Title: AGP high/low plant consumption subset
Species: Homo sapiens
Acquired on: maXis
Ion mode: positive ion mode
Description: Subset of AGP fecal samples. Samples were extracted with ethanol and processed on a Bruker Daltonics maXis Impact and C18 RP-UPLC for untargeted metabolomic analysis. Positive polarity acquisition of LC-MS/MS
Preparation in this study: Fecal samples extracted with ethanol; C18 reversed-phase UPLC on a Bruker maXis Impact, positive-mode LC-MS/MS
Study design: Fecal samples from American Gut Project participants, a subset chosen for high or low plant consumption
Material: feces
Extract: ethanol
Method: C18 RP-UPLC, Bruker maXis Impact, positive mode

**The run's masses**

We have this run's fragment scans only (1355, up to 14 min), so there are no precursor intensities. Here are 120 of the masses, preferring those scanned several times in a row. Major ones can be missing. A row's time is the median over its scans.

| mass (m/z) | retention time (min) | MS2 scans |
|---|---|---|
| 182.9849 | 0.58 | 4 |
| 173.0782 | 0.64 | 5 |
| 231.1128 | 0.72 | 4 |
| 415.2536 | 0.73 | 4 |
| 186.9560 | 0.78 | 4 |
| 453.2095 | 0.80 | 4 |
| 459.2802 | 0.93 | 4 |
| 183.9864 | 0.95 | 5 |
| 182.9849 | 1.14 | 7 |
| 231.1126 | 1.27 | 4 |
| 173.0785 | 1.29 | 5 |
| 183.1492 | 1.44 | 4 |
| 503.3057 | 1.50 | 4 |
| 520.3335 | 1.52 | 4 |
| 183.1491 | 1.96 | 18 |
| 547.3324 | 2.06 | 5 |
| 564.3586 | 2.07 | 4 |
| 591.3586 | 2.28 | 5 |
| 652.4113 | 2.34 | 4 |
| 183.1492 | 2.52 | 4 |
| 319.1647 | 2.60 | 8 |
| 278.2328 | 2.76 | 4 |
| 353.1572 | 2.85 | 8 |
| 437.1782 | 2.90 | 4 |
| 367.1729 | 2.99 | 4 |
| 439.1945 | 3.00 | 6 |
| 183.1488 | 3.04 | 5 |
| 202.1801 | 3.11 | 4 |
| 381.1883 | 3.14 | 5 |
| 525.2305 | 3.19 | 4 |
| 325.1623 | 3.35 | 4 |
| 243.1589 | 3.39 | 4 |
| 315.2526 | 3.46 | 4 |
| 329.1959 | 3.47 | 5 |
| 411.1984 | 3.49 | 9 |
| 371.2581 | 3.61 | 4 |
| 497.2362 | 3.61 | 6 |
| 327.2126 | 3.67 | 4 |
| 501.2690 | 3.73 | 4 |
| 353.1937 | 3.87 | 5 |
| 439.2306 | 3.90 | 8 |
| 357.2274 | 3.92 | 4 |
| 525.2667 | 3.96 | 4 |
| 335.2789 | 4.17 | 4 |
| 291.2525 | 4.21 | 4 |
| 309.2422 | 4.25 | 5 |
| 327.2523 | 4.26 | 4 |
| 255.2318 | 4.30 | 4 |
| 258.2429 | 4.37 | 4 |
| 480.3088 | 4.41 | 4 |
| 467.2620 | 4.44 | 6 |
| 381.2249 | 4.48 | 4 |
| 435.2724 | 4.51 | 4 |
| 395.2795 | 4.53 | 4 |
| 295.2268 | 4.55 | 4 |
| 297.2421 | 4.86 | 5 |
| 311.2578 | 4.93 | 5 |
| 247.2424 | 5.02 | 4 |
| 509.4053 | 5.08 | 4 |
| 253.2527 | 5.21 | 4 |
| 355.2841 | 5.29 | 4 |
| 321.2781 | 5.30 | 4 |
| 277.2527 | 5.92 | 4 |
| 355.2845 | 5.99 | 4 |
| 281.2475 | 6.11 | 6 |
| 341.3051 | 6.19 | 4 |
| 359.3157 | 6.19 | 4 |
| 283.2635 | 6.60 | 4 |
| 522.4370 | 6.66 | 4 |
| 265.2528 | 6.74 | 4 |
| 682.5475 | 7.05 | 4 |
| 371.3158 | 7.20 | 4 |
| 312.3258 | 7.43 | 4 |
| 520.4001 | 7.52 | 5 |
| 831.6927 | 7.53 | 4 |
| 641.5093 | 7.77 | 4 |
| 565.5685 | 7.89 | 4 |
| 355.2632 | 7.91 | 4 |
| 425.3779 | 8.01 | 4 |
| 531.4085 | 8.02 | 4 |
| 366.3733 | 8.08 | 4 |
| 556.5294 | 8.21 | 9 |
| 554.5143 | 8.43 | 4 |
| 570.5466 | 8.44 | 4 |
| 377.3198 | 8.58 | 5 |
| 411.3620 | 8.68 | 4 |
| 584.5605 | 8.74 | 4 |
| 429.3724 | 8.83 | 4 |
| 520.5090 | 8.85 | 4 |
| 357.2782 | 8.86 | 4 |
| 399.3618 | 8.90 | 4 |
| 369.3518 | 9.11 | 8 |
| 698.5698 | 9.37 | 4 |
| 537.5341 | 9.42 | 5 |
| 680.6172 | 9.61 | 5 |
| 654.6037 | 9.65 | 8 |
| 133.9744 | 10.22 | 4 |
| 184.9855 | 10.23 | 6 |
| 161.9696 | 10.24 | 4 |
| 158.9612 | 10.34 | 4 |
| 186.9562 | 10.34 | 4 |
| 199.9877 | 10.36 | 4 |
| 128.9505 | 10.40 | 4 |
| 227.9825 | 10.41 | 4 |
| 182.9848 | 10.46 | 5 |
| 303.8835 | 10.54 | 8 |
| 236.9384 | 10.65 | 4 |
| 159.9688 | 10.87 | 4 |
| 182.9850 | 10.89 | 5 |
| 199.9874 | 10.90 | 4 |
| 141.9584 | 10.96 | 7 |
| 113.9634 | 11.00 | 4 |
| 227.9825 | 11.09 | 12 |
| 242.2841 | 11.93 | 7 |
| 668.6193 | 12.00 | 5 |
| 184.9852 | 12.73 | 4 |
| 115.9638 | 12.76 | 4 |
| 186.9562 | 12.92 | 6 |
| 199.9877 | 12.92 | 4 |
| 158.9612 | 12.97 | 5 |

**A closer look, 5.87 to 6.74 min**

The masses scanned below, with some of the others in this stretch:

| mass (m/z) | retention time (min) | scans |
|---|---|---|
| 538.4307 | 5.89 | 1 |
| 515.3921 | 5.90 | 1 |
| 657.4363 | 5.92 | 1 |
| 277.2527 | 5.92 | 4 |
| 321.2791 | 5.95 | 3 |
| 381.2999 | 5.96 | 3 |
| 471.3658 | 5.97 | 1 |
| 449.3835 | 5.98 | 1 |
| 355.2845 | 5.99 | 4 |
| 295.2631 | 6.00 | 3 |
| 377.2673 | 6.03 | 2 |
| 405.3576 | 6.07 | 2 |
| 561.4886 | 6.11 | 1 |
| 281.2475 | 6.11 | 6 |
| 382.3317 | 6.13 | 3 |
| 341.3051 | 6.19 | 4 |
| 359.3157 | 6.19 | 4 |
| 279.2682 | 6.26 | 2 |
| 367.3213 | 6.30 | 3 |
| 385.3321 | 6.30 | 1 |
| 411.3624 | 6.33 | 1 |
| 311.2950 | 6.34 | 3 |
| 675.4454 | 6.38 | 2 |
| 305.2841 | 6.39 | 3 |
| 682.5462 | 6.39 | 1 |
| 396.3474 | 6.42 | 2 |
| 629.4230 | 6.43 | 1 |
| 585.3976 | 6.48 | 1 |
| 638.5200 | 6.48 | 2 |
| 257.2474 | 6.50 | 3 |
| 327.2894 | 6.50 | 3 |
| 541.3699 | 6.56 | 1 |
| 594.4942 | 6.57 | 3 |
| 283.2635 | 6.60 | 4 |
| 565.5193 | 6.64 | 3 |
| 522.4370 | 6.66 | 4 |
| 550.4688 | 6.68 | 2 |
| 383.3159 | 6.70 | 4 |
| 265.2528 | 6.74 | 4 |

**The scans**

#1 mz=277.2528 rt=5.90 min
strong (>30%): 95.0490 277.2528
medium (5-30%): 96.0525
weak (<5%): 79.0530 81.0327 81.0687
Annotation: Ion formula probably C19H33O+. Another ion of the same compound would help confirm this. (p = 0.87).
Annotated peaks: 277.2528 = precursor; 95.0490 = C6H7O+; 81.0687 = C6H9+; 81.0327 = C5H5O+

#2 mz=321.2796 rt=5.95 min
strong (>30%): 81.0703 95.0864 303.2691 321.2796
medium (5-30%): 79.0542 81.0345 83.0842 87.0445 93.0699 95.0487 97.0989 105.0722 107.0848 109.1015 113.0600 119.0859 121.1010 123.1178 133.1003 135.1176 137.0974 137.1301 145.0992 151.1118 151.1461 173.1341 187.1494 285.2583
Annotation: A weak lead: FA 21:3, C21H36O2, [M+H]+.

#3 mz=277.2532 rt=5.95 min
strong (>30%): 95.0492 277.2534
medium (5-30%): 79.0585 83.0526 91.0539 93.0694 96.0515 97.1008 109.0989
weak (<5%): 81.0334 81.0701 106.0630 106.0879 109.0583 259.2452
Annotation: Composition C19H33O+; not identified further. This scan alone may not settle the call. (p = 0.97).
Candidates for C19H32O [M+H]+, with the chance of each: 2-pentadec-14-enylfuran, C=CCCCCCCCCCCCCCc1ccco1, p=10%; none of these, p=90%
Annotated peaks: 277.2534 = precursor; 97.1008 = C7H13+; 95.0492 = C6H7O+; 93.0694 = C7H9+; 91.0539 = C7H7+; 81.0701 = C6H9+; 81.0334 = C5H5O+

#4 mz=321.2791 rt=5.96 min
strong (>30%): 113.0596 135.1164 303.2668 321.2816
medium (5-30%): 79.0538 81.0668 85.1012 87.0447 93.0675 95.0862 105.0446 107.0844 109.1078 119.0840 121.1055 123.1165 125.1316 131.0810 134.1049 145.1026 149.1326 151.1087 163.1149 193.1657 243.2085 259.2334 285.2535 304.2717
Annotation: Formula candidates: C21H37O2+ 0.87. Top candidate: [M+H]+ of C21H36O2. Assuming C21H37O2+: peaks explained: 303.2668 C21H35O+, 149.1326 C11H17+, 135.1164 C10H15+, 125.1316 C9H17+, 123.1165 C9H15+, 113.0596 C6H9O2+, 107.0844 C8H11+, 95.0862 C7H11+, 87.0447 C4H7O2+, 85.1012 C6H13+, 79.0538 C6H7+. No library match.

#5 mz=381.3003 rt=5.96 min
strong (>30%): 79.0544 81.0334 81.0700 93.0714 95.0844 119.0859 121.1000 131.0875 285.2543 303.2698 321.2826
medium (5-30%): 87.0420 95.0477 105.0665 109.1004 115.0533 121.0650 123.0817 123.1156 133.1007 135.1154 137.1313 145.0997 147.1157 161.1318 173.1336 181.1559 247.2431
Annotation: Low-mass fragments fit 161.1318 C12H17+, 133.1007 C10H13+, 121.0650 C8H9O+, 119.0859 C9H11+, 115.0533 C9H7+, 109.1004 C8H13+, 81.0700 C6H9+, 81.0334 C5H5O+, 79.0544 C6H7+. No confident formula. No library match.

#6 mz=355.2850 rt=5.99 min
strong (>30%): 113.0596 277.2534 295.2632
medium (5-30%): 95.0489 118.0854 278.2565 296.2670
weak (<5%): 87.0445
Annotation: Likely formula C21H38O4 ([M+H]+, ion C21H39O4+). (p = 0.97).
Candidates for C21H38O4 [M+H]+, with the chance of each: Persenone B, CCCCCCCCCCCCCC=CC(=O)CC(O)COC(C)=O, p=45%; C=CCCCCCCCC(O)C1CC(OC(C)=O)C(CCCCC)O1, p=3%; none of these, p=52%
Annotated peaks: 295.2632 = C19H35O2+ (loss of C2H4O2); 113.0596 = C6H9O2+; 95.0489 = C6H7O+; 87.0445 = C4H7O2+

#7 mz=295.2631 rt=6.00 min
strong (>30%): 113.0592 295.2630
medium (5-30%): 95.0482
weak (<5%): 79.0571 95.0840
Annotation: Likely formula C19H34O2 ([M+H]+, ion C19H35O2+). (p = 0.71).
Candidates for C19H34O2 [M+H]+, with the chance of each: tridecyl (2E,4E)-hexa-2,4-dienoate, CC=CC=CC(=O)OCCCCCCCCCCCCC, p=18%; none of these, p=82%
Annotated peaks: 295.2630 = precursor; 113.0592 = C6H9O2+; 95.0482 = C6H7O+

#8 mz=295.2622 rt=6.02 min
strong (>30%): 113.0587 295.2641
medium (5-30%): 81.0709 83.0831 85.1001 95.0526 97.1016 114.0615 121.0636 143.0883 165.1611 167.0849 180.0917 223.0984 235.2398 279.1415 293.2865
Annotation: Ion formula probably C19H35O2+. Another ion of the same compound would help confirm this. (p = 0.90).
Annotated peaks: 295.2641 = precursor; 121.0636 = C8H9O+; 113.0587 = C6H9O2+; 97.1016 = C7H13+; 85.1001 = C6H13+

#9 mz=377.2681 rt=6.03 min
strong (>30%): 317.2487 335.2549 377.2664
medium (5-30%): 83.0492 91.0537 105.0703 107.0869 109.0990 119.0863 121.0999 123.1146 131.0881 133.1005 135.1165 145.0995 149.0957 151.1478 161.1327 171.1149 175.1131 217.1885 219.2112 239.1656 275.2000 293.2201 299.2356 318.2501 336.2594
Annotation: Elutes with scan 6, and the two masses fit one molecule, C21H38O4, as [M+H]+ there and [M+Na]+ here. Going by this scan only: Composition C23H37O4+; not identified further.

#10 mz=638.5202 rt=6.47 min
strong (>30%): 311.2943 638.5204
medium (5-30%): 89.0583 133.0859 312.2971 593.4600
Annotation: Neutral losses: C2H7N to 593.4600. Low-mass fragments fit 133.0859 C6H13O3+. Formula candidates: C34H72NO9+ 0.46. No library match.

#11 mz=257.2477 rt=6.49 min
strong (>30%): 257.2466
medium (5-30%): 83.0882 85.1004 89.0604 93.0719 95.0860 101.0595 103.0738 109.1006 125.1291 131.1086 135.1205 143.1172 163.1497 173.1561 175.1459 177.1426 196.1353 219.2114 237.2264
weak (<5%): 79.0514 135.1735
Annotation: Likely formula C16H32O2 ([M+H]+, ion C16H33O2+).

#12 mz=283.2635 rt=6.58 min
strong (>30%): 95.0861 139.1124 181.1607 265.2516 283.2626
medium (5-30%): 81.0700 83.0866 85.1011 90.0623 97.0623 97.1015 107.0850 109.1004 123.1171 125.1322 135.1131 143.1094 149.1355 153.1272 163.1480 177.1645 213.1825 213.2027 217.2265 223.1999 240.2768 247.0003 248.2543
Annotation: Composition C18H35O2+; not identified further. Possibly formed in the source.

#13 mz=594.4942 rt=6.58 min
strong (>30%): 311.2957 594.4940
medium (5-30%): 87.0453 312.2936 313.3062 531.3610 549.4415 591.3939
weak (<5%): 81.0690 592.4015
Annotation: Ion formula probably C32H68NO8+.

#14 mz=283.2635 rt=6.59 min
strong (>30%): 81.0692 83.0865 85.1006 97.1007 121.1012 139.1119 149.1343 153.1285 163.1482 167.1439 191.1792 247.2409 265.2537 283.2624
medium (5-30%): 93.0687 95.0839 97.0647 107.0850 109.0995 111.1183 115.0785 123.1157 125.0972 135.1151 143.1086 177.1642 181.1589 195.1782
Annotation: Composition C18H35O2+; not identified further. This scan alone may not settle the call.

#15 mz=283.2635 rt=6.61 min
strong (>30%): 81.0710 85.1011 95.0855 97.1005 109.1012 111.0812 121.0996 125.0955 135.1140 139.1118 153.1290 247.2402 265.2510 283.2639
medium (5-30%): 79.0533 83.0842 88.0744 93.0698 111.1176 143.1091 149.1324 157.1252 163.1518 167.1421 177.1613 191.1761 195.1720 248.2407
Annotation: Composition C18H35O2+; not identified further. Possibly formed in the source. (p = 1.00).
Annotated peaks: 283.2639 = precursor; 265.2510 = C18H33O+ (loss of H2O); 167.1421 = C11H19O+; 149.1324 = C11H17+; 139.1118 = C9H15O+; 125.0955 = C8H13O+; 111.0812 = C7H11O+; 109.1012 = C8H13+; 97.1005 = C7H13+; 95.0855 = C7H11+; 93.0698 = C7H9+; 85.1011 = C6H13+; 79.0533 = C6H7+

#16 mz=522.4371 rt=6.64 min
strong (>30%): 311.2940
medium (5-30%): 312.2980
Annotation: Composition C28H60NO7+; not identified further. Some main peaks are unassigned, so the spectrum may be mixed.

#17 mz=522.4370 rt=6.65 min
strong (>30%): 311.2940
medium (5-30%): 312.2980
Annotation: Composition C28H60NO7+; not identified further. Some main peaks are unassigned, so the spectrum may be mixed.

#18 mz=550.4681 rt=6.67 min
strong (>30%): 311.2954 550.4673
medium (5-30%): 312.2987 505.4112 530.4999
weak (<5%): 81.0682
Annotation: Composition C30H64NO7+; not identified further. Some main peaks are unassigned, so the spectrum may be mixed.

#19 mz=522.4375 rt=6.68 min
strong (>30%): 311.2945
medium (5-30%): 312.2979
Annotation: Composition C28H60NO7+; not identified further. Some main peaks are unassigned, so the spectrum may be mixed.

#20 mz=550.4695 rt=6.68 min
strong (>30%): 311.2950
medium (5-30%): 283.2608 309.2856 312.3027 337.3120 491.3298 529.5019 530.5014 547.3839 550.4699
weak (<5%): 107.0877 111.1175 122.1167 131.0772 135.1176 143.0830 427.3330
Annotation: Composition C30H64NO7+; not identified further. This scan alone may not settle the call. Some main peaks are unassigned, so the spectrum may be mixed.

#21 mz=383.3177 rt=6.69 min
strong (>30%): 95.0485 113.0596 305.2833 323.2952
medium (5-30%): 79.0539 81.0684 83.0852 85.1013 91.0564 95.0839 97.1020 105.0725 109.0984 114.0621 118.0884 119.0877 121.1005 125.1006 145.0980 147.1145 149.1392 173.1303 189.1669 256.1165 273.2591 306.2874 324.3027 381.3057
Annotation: Tentatively [(E)-2-hydroxy-4-oxohenicos-5-enyl] acetate, CCCCCCCCCCCCCCCC=CC(=O)CC(O)COC(C)=O or a related isomer (C23H42O4, [M+H]+). (p = 0.61).
Annotated peaks: 323.2952 = C21H39O2+ (loss of C2H4O2); 305.2833 = C21H37O+ (loss of C2H6O3); 121.1005 = C9H13+; 113.0596 = C6H9O2+; 95.0485 = C6H7O+; 85.1013 = C6H13+; 83.0852 = C6H11+; 79.0539 = C6H7+

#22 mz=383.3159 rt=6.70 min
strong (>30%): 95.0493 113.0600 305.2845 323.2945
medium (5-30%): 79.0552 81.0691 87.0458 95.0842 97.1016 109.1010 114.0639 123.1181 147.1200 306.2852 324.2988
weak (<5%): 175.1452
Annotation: Tentatively [(E)-2-hydroxy-4-oxohenicos-5-enyl] acetate, CCCCCCCCCCCCCCCC=CC(=O)CC(O)COC(C)=O or a related isomer (C23H42O4, [M+H]+). (p = 0.63).
Annotated peaks: 323.2945 = C21H39O2+ (loss of C2H4O2); 305.2845 = C21H37O+ (loss of C2H6O3); 113.0600 = C6H9O2+; 109.1010 = C8H13+; 97.1016 = C7H13+; 95.0493 = C6H7O+; 81.0691 = C6H9+

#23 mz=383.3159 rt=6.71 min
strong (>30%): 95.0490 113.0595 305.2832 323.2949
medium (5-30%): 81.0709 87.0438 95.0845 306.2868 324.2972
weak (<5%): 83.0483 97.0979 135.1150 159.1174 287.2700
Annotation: Tentatively [(E)-2-hydroxy-4-oxohenicos-5-enyl] acetate, CCCCCCCCCCCCCCCC=CC(=O)CC(O)COC(C)=O or a related isomer (C23H42O4, [M+H]+). (p = 0.64).
Annotated peaks: 323.2949 = C21H39O2+ (loss of C2H4O2); 305.2832 = C21H37O+ (loss of C2H6O3); 159.1174 = C12H15+; 113.0595 = C6H9O2+; 95.0845 = C7H11+; 95.0490 = C6H7O+; 87.0438 = C4H7O2+; 83.0483 = C5H7O+

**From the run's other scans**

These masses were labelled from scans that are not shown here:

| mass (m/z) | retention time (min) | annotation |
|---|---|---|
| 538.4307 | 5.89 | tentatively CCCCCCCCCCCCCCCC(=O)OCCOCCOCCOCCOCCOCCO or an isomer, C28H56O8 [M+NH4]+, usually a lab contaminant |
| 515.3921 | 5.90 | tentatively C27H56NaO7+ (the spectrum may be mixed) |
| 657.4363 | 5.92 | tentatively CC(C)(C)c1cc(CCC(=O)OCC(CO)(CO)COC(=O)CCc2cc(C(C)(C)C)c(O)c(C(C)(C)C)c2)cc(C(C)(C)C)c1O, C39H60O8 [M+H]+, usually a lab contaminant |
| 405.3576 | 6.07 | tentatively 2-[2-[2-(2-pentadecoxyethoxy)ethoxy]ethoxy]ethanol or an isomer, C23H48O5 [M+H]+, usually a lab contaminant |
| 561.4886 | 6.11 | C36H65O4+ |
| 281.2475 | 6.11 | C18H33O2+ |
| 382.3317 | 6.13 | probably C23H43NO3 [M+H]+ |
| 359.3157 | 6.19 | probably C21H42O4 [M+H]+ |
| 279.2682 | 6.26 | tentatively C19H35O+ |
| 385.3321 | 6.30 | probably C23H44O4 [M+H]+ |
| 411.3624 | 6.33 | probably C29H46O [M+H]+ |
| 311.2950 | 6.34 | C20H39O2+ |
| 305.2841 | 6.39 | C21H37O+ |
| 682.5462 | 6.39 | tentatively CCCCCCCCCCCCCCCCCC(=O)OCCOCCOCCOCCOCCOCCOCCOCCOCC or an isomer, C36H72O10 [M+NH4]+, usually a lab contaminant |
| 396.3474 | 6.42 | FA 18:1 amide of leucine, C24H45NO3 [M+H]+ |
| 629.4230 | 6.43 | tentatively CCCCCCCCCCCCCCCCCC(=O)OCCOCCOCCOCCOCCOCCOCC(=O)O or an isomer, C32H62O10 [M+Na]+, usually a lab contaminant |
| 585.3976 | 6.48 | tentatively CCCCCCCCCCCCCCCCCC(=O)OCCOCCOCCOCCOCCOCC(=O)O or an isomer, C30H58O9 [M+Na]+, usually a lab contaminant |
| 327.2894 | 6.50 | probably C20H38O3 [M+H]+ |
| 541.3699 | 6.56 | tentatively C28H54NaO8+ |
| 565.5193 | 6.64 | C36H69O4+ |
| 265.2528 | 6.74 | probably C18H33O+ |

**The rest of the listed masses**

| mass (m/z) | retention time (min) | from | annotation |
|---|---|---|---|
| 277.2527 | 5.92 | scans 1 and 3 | tentatively C19H33O+ |
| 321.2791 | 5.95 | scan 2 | tentatively FA 21:3, C21H36O2 [M+H]+ |
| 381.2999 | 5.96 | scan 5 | not assigned |
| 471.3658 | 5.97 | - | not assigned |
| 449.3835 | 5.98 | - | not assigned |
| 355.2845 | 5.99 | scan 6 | probably C21H38O4 [M+H]+ |
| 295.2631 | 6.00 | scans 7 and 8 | probably C19H34O2 [M+H]+ |
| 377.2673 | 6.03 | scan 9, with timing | probably C23H37O4+, though it may just be [M+Na]+ of the molecule that gives 355.2845 (C21H38O4) |
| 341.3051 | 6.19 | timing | probably [M+H-H2O]+ of the molecule that gives 359.3157 (C21H42O4) |
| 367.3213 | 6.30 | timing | probably [M+H-H2O]+ of the molecule that gives 385.3321 (C23H44O4) |
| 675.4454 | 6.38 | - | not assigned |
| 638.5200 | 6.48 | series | probably a PEG-type polymer or detergent, in a series with steps of C2H4O |
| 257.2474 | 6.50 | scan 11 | probably C16H32O2 [M+H]+ |
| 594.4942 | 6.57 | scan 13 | tentatively C32H68NO8+, in a PEG-type series, so probably a contaminant |
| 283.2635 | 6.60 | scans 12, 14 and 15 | probably C18H35O2+ |
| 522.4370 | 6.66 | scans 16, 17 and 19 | probably C28H60NO7+ (the spectrum may be mixed) |
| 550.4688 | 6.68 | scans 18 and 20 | probably C30H64NO7+ (the spectrum may be mixed), in a PEG-type series, so probably a contaminant |
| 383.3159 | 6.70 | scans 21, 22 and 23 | tentatively [(E)-2-hydroxy-4-oxohenicos-5-enyl] acetate or an isomer, C23H42O4 [M+H]+ |

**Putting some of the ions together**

- At 6.19 min, 2 masses probably come from one molecule, C21H42O4: 359.3157 [M+H]+ and 341.3051 [M+H-H2O]+.
- At 6.30 min, 2 masses probably come from one molecule, C23H44O4: 385.3321 [M+H]+ and 367.3213 [M+H-H2O]+.